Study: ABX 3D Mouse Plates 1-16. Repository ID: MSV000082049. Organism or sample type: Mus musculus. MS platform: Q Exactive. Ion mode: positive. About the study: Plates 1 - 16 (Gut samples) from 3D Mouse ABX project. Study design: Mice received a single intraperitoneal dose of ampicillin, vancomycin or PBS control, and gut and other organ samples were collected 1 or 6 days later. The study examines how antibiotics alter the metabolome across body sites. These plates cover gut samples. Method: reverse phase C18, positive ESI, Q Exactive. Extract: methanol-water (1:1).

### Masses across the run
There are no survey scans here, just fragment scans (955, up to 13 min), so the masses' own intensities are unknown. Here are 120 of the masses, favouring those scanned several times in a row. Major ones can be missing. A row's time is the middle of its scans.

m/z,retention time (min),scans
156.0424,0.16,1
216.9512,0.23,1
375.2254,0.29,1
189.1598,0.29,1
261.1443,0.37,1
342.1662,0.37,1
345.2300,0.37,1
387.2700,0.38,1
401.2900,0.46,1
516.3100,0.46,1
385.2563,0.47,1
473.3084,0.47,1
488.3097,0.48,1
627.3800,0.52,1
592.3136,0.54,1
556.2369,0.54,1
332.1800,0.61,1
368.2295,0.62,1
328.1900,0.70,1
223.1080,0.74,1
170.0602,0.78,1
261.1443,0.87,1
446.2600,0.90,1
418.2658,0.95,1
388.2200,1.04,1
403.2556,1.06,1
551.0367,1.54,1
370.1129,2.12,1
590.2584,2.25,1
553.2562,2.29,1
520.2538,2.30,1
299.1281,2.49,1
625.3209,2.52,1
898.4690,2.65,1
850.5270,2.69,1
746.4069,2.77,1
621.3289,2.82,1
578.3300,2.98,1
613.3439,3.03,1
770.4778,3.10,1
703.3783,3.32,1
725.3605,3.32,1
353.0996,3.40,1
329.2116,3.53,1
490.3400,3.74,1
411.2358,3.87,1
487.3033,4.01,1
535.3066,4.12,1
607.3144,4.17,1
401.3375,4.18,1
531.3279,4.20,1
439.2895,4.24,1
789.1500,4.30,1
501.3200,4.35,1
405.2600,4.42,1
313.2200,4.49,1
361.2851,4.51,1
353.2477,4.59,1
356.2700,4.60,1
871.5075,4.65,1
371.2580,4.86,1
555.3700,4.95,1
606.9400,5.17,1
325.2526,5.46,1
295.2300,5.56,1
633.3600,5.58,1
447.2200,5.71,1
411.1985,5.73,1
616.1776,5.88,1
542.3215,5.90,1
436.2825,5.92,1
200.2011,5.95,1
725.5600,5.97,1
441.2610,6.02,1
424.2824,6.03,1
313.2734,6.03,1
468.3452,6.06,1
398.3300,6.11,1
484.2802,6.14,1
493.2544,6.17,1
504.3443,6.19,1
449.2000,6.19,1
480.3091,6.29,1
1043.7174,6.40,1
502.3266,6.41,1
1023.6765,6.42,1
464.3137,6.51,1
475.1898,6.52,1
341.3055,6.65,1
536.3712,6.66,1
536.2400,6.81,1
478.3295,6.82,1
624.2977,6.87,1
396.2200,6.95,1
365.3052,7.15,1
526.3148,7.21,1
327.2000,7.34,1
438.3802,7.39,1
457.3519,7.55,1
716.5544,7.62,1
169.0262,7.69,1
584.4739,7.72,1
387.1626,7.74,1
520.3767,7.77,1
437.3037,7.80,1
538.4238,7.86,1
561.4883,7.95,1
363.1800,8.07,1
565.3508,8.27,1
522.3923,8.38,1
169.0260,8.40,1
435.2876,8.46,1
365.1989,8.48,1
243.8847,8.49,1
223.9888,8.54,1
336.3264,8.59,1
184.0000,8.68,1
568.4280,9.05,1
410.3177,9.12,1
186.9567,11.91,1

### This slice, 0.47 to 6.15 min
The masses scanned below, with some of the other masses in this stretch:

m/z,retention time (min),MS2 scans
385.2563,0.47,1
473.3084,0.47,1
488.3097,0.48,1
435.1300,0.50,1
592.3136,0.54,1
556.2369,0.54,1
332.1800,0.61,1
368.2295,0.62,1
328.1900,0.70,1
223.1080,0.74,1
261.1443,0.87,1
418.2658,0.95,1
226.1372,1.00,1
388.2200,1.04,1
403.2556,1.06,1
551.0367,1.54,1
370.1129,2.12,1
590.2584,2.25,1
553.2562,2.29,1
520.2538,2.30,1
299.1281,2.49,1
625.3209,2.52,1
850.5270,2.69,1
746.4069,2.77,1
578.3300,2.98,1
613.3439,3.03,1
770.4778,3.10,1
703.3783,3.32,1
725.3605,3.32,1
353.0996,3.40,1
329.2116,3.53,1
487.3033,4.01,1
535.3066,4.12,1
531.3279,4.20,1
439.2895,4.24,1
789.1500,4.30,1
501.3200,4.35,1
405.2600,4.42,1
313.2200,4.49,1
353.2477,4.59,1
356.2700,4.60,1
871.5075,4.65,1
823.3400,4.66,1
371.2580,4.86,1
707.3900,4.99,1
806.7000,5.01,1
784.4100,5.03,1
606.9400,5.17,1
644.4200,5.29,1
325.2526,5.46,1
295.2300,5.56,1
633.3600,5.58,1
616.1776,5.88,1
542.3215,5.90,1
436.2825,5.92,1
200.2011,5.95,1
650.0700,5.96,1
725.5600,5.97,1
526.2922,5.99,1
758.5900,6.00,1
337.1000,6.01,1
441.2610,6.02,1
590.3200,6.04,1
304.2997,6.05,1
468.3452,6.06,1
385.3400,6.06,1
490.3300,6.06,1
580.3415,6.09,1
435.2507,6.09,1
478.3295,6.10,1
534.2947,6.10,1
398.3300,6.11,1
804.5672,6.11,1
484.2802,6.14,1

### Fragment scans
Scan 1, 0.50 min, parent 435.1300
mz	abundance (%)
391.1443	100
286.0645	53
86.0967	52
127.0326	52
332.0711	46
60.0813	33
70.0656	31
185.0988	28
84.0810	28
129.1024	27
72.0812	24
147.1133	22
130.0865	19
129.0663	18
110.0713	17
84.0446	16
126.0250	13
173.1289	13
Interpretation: Low-mass fragments fit 173.1289 C8H17N2O2+, 147.1133 C6H15N2O2+, 130.0865 C6H12NO2+, 129.1024 C6H13N2O+, 129.0663 C5H9N2O2+, 110.0713 C5H8N3+, 86.0967 C5H12N+, 84.0810 C5H10N+, 84.0446 C4H6NO+, 72.0812 C4H10N+, 70.0656 C4H8N+, 60.0813 C3H10N+. Possible markers: 110.0713 (histidine immonium), 86.0967 (leucine or isoleucine immonium), 84.0810 (lysine or pipecolate immonium).

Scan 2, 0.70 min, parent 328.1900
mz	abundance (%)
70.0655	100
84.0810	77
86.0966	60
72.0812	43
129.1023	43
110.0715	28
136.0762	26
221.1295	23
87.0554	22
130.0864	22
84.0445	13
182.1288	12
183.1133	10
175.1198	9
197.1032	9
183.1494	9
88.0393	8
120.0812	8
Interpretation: Low-mass fragments fit 136.0762 C8H10NO+, 130.0864 C6H12NO2+, 129.1023 C6H13N2O+, 120.0812 C8H10N+, 110.0715 C5H8N3+, 88.0393 C3H6NO2+, 87.0554 C3H7N2O+, 86.0966 C5H12N+, 84.0810 C5H10N+, 84.0445 C4H6NO+, 72.0812 C4H10N+, 70.0655 C4H8N+. Possible markers: 136.0762 (tyrosine immonium), 110.0715 (histidine immonium), 86.0966 (leucine or isoleucine immonium). Formula candidates: C14H27N5O2P+, score 0.27; C20H26NO3+, score 0.08.

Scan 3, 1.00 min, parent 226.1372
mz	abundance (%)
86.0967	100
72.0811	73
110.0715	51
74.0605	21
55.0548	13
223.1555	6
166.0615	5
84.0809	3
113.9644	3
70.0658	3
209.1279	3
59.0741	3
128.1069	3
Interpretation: Formula candidates: C11H20N3S+, score 0.85. Top candidate: [M+H]+ of C11H19N3S. Under C11H20N3S+: fragment formulas: 110.0715 C5H8N3+, 86.0967 C5H12N+, 72.0811 C4H10N+, 55.0548 C4H7+.

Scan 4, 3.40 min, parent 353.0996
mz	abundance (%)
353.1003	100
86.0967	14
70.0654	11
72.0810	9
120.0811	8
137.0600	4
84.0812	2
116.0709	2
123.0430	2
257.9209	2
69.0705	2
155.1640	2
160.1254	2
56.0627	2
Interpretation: Low-mass fragments fit 120.0811 C8H10N+, 116.0709 C5H10NO2+, 86.0967 C5H12N+, 84.0812 C5H10N+, 72.0810 C4H10N+, 70.0654 C4H8N+, 69.0705 C5H9+. Possible markers: 120.0811 (phenylalanine immonium), 86.0967 (leucine or isoleucine immonium), 84.0812 (lysine or pipecolate immonium).

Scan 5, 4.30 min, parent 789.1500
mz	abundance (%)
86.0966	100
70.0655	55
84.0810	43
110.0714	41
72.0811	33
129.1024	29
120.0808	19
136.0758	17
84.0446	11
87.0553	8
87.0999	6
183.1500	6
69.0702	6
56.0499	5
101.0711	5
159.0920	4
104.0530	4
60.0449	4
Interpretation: Low-mass fragments fit 136.0758 C8H10NO+, 129.1024 C6H13N2O+, 120.0808 C8H10N+, 110.0714 C5H8N3+, 87.0553 C3H7N2O+, 86.0966 C5H12N+, 84.0810 C5H10N+, 84.0446 C4H6NO+, 72.0811 C4H10N+, 70.0655 C4H8N+, 69.0702 C5H9+, 56.0499 C3H6N+. Possible markers: 136.0758 (tyrosine immonium), 120.0808 (phenylalanine immonium), 110.0714 (histidine immonium).

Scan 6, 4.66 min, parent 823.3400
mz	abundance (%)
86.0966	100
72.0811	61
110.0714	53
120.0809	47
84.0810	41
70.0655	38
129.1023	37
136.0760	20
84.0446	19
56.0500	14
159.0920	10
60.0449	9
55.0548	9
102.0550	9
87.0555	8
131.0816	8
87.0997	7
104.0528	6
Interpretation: Low-mass fragments fit 159.0920 C10H11N2+, 136.0760 C8H10NO+, 131.0816 C5H11N2O2+, 129.1023 C6H13N2O+, 120.0809 C8H10N+, 110.0714 C5H8N3+, 102.0550 C4H8NO2+, 87.0555 C3H7N2O+, 86.0966 C5H12N+, 84.0810 C5H10N+, 84.0446 C4H6NO+, 72.0811 C4H10N+, 70.0655 C4H8N+, 60.0449 C2H6NO+, 56.0500 C3H6N+, 55.0548 C4H7+. Possible markers: 136.0760 (tyrosine immonium), 120.0809 (phenylalanine immonium), 110.0714 (histidine immonium).

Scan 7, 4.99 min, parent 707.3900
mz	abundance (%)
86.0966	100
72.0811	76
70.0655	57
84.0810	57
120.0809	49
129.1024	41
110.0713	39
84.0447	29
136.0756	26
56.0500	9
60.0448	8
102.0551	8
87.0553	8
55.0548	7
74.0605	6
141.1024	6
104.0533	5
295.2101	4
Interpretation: Low-mass fragments fit 141.1024 C7H13N2O+, 129.1024 C6H13N2O+, 120.0809 C8H10N+, 110.0713 C5H8N3+, 102.0551 C4H8NO2+, 87.0553 C3H7N2O+, 86.0966 C5H12N+, 84.0810 C5H10N+, 84.0447 C4H6NO+, 74.0605 C3H8NO+, 72.0811 C4H10N+, 70.0655 C4H8N+, 60.0448 C2H6NO+, 56.0500 C3H6N+, 55.0548 C4H7+. Possible markers: 120.0809 (phenylalanine immonium), 110.0713 (histidine immonium), 86.0966 (leucine or isoleucine immonium).

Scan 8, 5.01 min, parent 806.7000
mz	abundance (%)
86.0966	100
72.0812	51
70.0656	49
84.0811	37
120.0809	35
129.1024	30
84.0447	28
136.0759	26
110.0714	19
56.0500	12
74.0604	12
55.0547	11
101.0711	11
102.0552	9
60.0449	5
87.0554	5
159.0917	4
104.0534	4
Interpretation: Low-mass fragments fit 136.0759 C8H10NO+, 129.1024 C6H13N2O+, 120.0809 C8H10N+, 110.0714 C5H8N3+, 102.0552 C4H8NO2+, 101.0711 C4H9N2O+, 86.0966 C5H12N+, 84.0811 C5H10N+, 84.0447 C4H6NO+, 74.0604 C3H8NO+, 72.0812 C4H10N+, 70.0656 C4H8N+, 60.0449 C2H6NO+, 56.0500 C3H6N+, 55.0547 C4H7+. Possible markers: 136.0759 (tyrosine immonium), 120.0809 (phenylalanine immonium), 110.0714 (histidine immonium).

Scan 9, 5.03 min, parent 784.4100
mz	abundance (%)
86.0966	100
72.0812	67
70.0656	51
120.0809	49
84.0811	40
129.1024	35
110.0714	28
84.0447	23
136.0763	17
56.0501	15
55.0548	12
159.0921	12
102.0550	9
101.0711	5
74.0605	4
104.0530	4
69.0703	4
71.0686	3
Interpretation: Low-mass fragments fit 159.0921 C10H11N2+, 136.0763 C8H10NO+, 129.1024 C6H13N2O+, 120.0809 C8H10N+, 110.0714 C5H8N3+, 102.0550 C4H8NO2+, 101.0711 C4H9N2O+, 86.0966 C5H12N+, 84.0811 C5H10N+, 84.0447 C4H6NO+, 72.0812 C4H10N+, 70.0656 C4H8N+, 56.0501 C3H6N+, 55.0548 C4H7+. Possible markers: 136.0763 (tyrosine immonium), 120.0809 (phenylalanine immonium), 110.0714 (histidine immonium).

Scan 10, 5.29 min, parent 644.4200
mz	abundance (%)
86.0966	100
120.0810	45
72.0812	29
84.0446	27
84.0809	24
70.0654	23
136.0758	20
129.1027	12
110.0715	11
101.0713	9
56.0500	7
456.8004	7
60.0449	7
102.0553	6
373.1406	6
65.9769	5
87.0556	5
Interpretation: Low-mass fragments fit 136.0758 C8H10NO+, 129.1027 C6H13N2O+, 120.0810 C8H10N+, 110.0715 C5H8N3+, 102.0553 C4H8NO2+, 101.0713 C4H9N2O+, 86.0966 C5H12N+, 84.0809 C5H10N+, 84.0446 C4H6NO+, 72.0812 C4H10N+, 70.0654 C4H8N+, 60.0449 C2H6NO+, 56.0500 C3H6N+. Possible markers: 136.0758 (tyrosine immonium), 120.0810 (phenylalanine immonium), 86.0966 (leucine or isoleucine immonium).

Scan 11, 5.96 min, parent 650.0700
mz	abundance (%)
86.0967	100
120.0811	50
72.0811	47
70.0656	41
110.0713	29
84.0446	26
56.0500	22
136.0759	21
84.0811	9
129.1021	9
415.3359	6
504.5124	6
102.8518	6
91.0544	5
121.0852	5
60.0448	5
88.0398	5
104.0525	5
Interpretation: Low-mass fragments fit 136.0759 C8H10NO+, 120.0811 C8H10N+, 110.0713 C5H8N3+, 91.0544 C7H7+, 88.0398 C3H6NO2+, 86.0967 C5H12N+, 84.0811 C5H10N+, 84.0446 C4H6NO+, 72.0811 C4H10N+, 70.0656 C4H8N+, 60.0448 C2H6NO+, 56.0500 C3H6N+. Possible markers: 136.0759 (tyrosine immonium), 120.0811 (phenylalanine immonium), 110.0713 (histidine immonium).

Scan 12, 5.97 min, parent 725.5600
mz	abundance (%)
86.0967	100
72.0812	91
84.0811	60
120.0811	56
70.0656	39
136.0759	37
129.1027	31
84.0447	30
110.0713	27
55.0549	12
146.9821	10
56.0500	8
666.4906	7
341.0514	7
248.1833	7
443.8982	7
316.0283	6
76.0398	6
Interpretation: Low-mass fragments fit 136.0759 C8H10NO+, 129.1027 C6H13N2O+, 120.0811 C8H10N+, 110.0713 C5H8N3+, 86.0967 C5H12N+, 84.0811 C5H10N+, 84.0447 C4H6NO+, 76.0398 C2H6NO2+, 72.0812 C4H10N+, 70.0656 C4H8N+, 56.0500 C3H6N+, 55.0549 C4H7+. Possible markers: 136.0759 (tyrosine immonium), 120.0811 (phenylalanine immonium), 110.0713 (histidine immonium).

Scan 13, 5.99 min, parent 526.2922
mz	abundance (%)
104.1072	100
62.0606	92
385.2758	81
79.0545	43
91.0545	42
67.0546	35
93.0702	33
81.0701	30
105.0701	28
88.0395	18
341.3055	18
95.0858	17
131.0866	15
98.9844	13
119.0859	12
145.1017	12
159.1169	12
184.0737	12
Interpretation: Tentative composition C27H45NO7P+.
Annotated peaks: 62.0606 C2H8NO+; 67.0546 C5H7+; 79.0545 C6H7+; 81.0701 C6H9+; 88.0395 C3H6NO2+; 91.0545 C7H7+; 93.0702 C7H9+; 95.0858 C7H11+; 98.9844 H4O4P+; 104.1072 C5H14NO+; 105.0701 C8H9+; 119.0859 C9H11+; 131.0866 C10H11+; 145.1017 C11H13+; 159.1169 C12H15+; 184.0737 C5H15NO4P+; 341.3055 C21H41O3+; 385.2758 C25H37O3+

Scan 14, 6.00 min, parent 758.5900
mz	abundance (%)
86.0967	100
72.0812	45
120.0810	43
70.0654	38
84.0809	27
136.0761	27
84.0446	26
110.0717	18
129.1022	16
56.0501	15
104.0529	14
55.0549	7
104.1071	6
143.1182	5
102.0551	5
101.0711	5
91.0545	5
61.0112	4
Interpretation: Low-mass fragments fit 143.1182 C7H15N2O+, 136.0761 C8H10NO+, 129.1022 C6H13N2O+, 120.0810 C8H10N+, 110.0717 C5H8N3+, 104.1071 C5H14NO+, 86.0967 C5H12N+, 84.0809 C5H10N+, 84.0446 C4H6NO+, 72.0812 C4H10N+, 70.0654 C4H8N+, 56.0501 C3H6N+, 55.0549 C4H7+. Possible markers: 136.0761 (tyrosine immonium), 120.0810 (phenylalanine immonium), 110.0717 (histidine immonium). Formula candidates: C41H80N3O9+, score 0.12.

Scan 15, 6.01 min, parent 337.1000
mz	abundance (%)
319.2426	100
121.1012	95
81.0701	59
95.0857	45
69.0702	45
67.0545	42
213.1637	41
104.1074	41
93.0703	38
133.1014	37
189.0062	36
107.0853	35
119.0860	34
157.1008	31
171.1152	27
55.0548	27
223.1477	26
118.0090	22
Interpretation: Low-mass fragments fit 157.1008 C12H13+, 133.1014 C10H13+, 121.1012 C9H13+, 119.0860 C9H11+, 107.0853 C8H11+, 104.1074 C5H14NO+, 95.0857 C7H11+, 93.0703 C7H9+, 81.0701 C6H9+, 69.0702 C5H9+, 67.0545 C5H7+, 55.0548 C4H7+. Possible markers: 104.1074 (choline).

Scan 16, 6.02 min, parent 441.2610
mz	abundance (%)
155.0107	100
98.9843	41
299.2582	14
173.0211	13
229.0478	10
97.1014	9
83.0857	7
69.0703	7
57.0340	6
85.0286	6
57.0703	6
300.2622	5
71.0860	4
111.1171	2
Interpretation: Tentatively the lipid LPG O-14:1 (C20H41O8P, [M+H]+).
Annotated peaks: 57.0340 C3H5O+; 57.0703 C4H9+; 69.0703 C5H9+; 83.0857 C6H11+; 85.0286 C4H5O2+; 97.1014 C7H13+; 98.9843 H4O4P+; 155.0107 C3H8O5P+; 173.0211 C3H10O6P+; 229.0478 C6H14O7P+; 299.2582 C18H35O3+

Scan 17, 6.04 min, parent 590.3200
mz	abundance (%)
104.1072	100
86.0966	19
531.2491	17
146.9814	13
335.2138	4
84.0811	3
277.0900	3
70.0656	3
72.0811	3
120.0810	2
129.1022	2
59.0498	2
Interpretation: Tentatively the lipid LPC 22:6 (C30H50NO7P, [M+Na]+).
Annotated peaks: 86.0966 C5H12N+; 104.1072 C5H14NO+; 146.9814 C2H5NaO4P+; 531.2491 C27H41NaO7P+ (C3H9N lost)

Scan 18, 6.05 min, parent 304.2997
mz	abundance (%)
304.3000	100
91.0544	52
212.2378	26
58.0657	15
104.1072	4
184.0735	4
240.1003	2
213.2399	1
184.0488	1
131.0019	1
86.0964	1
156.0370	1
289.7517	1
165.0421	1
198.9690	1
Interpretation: Benzododecinium, CCCCCCCCCCCC[N+](C)(C)Cc1ccccc1 or a close isomer (C21H38N, [M]+). Likely class: Benzene and substituted derivatives. A better scan would help confirm this.
Annotated peaks: 58.0657 C3H8N+; 91.0544 C7H7+; 212.2378 C14H30N+ (C7H8 lost); 304.3000 C21H38N+ (precursor)

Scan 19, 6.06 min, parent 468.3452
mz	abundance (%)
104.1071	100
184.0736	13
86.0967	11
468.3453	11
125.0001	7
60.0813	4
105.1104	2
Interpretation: Probably LPC O-15:0, C23H50NO6P, as [M+H]+.
Annotated peaks: 60.0813 C3H10N+; 86.0967 C5H12N+; 104.1071 C5H14NO+; 125.0001 C2H6O4P+; 184.0736 C5H15NO4P+; 468.3453 C23H51NO6P+ (precursor)

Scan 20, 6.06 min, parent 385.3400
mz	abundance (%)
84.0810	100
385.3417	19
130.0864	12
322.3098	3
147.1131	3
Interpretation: Low-mass fragments fit 130.0864 C6H12NO2+, 84.0810 C5H10N+. Possible markers: 84.0810 (lysine or pipecolate immonium).

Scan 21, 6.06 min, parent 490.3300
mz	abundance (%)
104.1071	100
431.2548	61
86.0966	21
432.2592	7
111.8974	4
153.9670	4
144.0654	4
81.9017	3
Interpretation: Tentative composition C25H49NO6P+. This ion alone may not settle the call.
Annotated peaks: 86.0966 C5H12N+; 104.1071 C5H14NO+; 431.2548 C22H40O6P+ (C3H9N lost)

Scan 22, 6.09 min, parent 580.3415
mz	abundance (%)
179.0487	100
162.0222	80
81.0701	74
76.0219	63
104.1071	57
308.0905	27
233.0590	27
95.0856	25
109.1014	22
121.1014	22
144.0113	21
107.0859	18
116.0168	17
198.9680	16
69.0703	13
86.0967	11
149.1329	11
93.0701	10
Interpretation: Tentatively CC(C)=CCCC(C)=CCCC(C)=CCCC(C)=CCSCC(NC(=O)CCC(N)C(=O)O)C(=O)NCC(=O)O or a related isomer (C30H49N3O6S, [M+H]+).
Annotated peaks: 69.0703 C5H9+; 76.0219 C2H6NS+; 81.0701 C6H9+; 86.0967 C5H12N+; 93.0701 C7H9+; 95.0856 C7H11+; 104.1071 C5H14NO+; 107.0859 C8H11+; 109.1014 C8H13+; 116.0168 C4H6NOS+; 121.1014 C9H13+; 144.0113 C5H6NO2S+; 149.1329 C11H17+; 162.0222 C5H8NO3S+; 233.0590 C8H13N2O4S+; 308.0905 C10H18N3O6S+

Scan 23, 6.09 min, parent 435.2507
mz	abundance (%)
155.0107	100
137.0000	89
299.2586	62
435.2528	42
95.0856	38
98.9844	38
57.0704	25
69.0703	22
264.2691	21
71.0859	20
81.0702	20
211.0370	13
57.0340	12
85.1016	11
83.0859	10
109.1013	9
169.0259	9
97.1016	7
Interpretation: Tentatively the lipid LPG 15:0 (C21H43O9P, [M+H-2H2O]+).
Annotated peaks: 57.0340 C3H5O+; 57.0704 C4H9+; 69.0703 C5H9+; 71.0859 C5H11+; 81.0702 C6H9+; 83.0859 C6H11+; 85.1016 C6H13+; 95.0856 C7H11+; 97.1016 C7H13+; 98.9844 H4O4P+; 109.1013 C8H13+; 137.0000 C3H6O4P+; 155.0107 C3H8O5P+; 169.0259 C4H10O5P+; 211.0370 C6H12O6P+; 299.2586 C18H35O3+; 435.2528 C21H40O7P+ (precursor)

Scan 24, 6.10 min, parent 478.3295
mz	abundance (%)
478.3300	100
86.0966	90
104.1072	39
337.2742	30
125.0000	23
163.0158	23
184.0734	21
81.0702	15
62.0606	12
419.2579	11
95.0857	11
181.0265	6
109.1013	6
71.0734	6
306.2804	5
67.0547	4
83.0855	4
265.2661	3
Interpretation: Probably LPC 16:0, C24H50NO7P, as [M+H-H2O]+.
Annotated peaks: 62.0606 C2H8NO+; 67.0547 C5H7+; 81.0702 C6H9+; 83.0855 C6H11+; 86.0966 C5H12N+; 95.0857 C7H11+; 104.1072 C5H14NO+; 109.1013 C8H13+; 125.0000 C2H6O4P+; 163.0158 C5H8O4P+; 181.0265 C5H10O5P+; 184.0734 C5H15NO4P+; 306.2804 C20H36NO+; 337.2742 C21H37O3+; 419.2579 C21H40O6P+ (C3H9N lost); 478.3300 C24H49NO6P+ (precursor)

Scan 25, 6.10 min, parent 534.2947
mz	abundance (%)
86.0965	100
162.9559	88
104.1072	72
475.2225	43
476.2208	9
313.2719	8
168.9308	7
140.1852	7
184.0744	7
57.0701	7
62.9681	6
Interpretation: Tentatively the lipid LPC 16:0 (C24H50NO7P, [M+K]+).
Annotated peaks: 57.0701 C4H9+; 86.0965 C5H12N+; 104.1072 C5H14NO+; 162.9559 C2H5KO4P+; 475.2225 C21H41KO7P+ (C3H9N lost)

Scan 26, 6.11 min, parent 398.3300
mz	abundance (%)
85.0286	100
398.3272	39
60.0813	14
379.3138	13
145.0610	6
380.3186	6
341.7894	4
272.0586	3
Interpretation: Low-mass fragments fit 145.0610 C5H9N2O3+, 85.0286 C4H5O2+, 60.0813 C3H10N+. Possible markers: 85.0286 (the acylcarnitine marker).

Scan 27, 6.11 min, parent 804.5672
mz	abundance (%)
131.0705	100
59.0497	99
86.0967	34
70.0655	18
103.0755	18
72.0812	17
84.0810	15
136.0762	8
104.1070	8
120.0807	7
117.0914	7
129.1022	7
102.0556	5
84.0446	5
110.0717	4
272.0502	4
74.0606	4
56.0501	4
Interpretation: Tentative composition C39H82NO15+.
Annotated peaks: 59.0497 C3H7O+; 103.0755 C5H11O2+; 117.0914 C6H13O2+; 131.0705 C6H11O3+

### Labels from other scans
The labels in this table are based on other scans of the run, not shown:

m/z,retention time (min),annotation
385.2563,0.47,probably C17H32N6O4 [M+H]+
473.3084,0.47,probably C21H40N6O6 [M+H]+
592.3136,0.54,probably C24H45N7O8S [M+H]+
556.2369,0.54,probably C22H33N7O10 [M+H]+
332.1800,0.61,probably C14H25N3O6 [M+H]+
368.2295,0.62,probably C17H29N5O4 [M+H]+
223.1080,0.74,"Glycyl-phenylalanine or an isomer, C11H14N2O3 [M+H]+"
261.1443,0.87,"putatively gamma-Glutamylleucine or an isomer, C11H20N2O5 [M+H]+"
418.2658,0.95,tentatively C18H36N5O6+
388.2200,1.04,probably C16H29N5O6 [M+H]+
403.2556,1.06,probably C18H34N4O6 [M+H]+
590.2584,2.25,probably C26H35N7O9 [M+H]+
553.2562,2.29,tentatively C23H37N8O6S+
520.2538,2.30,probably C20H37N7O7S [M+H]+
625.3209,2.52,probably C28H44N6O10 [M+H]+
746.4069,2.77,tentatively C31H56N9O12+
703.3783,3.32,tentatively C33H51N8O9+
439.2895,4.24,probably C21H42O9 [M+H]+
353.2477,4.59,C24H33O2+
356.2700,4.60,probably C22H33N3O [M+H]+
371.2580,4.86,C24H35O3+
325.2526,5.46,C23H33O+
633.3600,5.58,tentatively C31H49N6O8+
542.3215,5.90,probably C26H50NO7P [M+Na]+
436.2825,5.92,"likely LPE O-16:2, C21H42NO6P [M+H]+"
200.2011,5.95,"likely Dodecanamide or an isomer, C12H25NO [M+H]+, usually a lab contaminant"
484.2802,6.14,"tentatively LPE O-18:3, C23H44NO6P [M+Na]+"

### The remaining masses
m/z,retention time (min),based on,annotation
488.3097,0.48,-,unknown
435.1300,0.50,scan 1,unknown
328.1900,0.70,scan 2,unknown
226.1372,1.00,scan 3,unknown
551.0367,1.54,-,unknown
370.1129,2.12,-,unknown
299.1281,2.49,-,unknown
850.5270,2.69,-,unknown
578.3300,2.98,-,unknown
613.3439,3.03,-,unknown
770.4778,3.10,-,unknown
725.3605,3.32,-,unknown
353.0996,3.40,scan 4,unknown
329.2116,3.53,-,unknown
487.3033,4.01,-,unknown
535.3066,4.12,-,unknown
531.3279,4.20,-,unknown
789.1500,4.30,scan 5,unknown
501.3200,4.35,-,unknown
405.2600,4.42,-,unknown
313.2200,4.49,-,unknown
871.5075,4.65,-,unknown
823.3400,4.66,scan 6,unknown
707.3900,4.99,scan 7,unknown
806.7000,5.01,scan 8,unknown
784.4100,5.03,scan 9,unknown
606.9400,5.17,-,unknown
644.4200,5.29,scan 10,unknown
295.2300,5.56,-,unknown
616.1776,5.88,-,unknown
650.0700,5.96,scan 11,unknown
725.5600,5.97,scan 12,unknown
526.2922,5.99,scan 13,tentatively C27H45NO7P+
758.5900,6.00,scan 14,unknown
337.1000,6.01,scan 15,unknown
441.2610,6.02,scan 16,"tentatively LPG O-14:1, C20H41O8P [M+H]+"
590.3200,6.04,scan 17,"tentatively LPC 22:6, C30H50NO7P [M+Na]+"
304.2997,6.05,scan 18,"likely Benzododecinium or an isomer, C21H38N [M]+, usually a lab contaminant"
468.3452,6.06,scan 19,"likely LPC O-15:0, C23H50NO6P [M+H]+"
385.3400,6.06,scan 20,unknown
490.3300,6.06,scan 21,tentatively C25H49NO6P+
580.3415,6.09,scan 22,"tentatively CC(C)=CCCC(C)=CCCC(C)=CCCC(C)=CCSCC(NC(=O)CCC(N)C(=O)O)C(=O)NCC(=O)O or an isomer, C30H49N3O6S [M+H]+"
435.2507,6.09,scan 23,"tentatively LPG 15:0, C21H43O9P [M+H-2H2O]+"
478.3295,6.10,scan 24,"likely LPC 16:0, C24H50NO7P [M+H-H2O]+"
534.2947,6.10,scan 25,"tentatively LPC 16:0, C24H50NO7P [M+K]+"
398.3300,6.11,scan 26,unknown
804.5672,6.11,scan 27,tentatively C39H82NO15+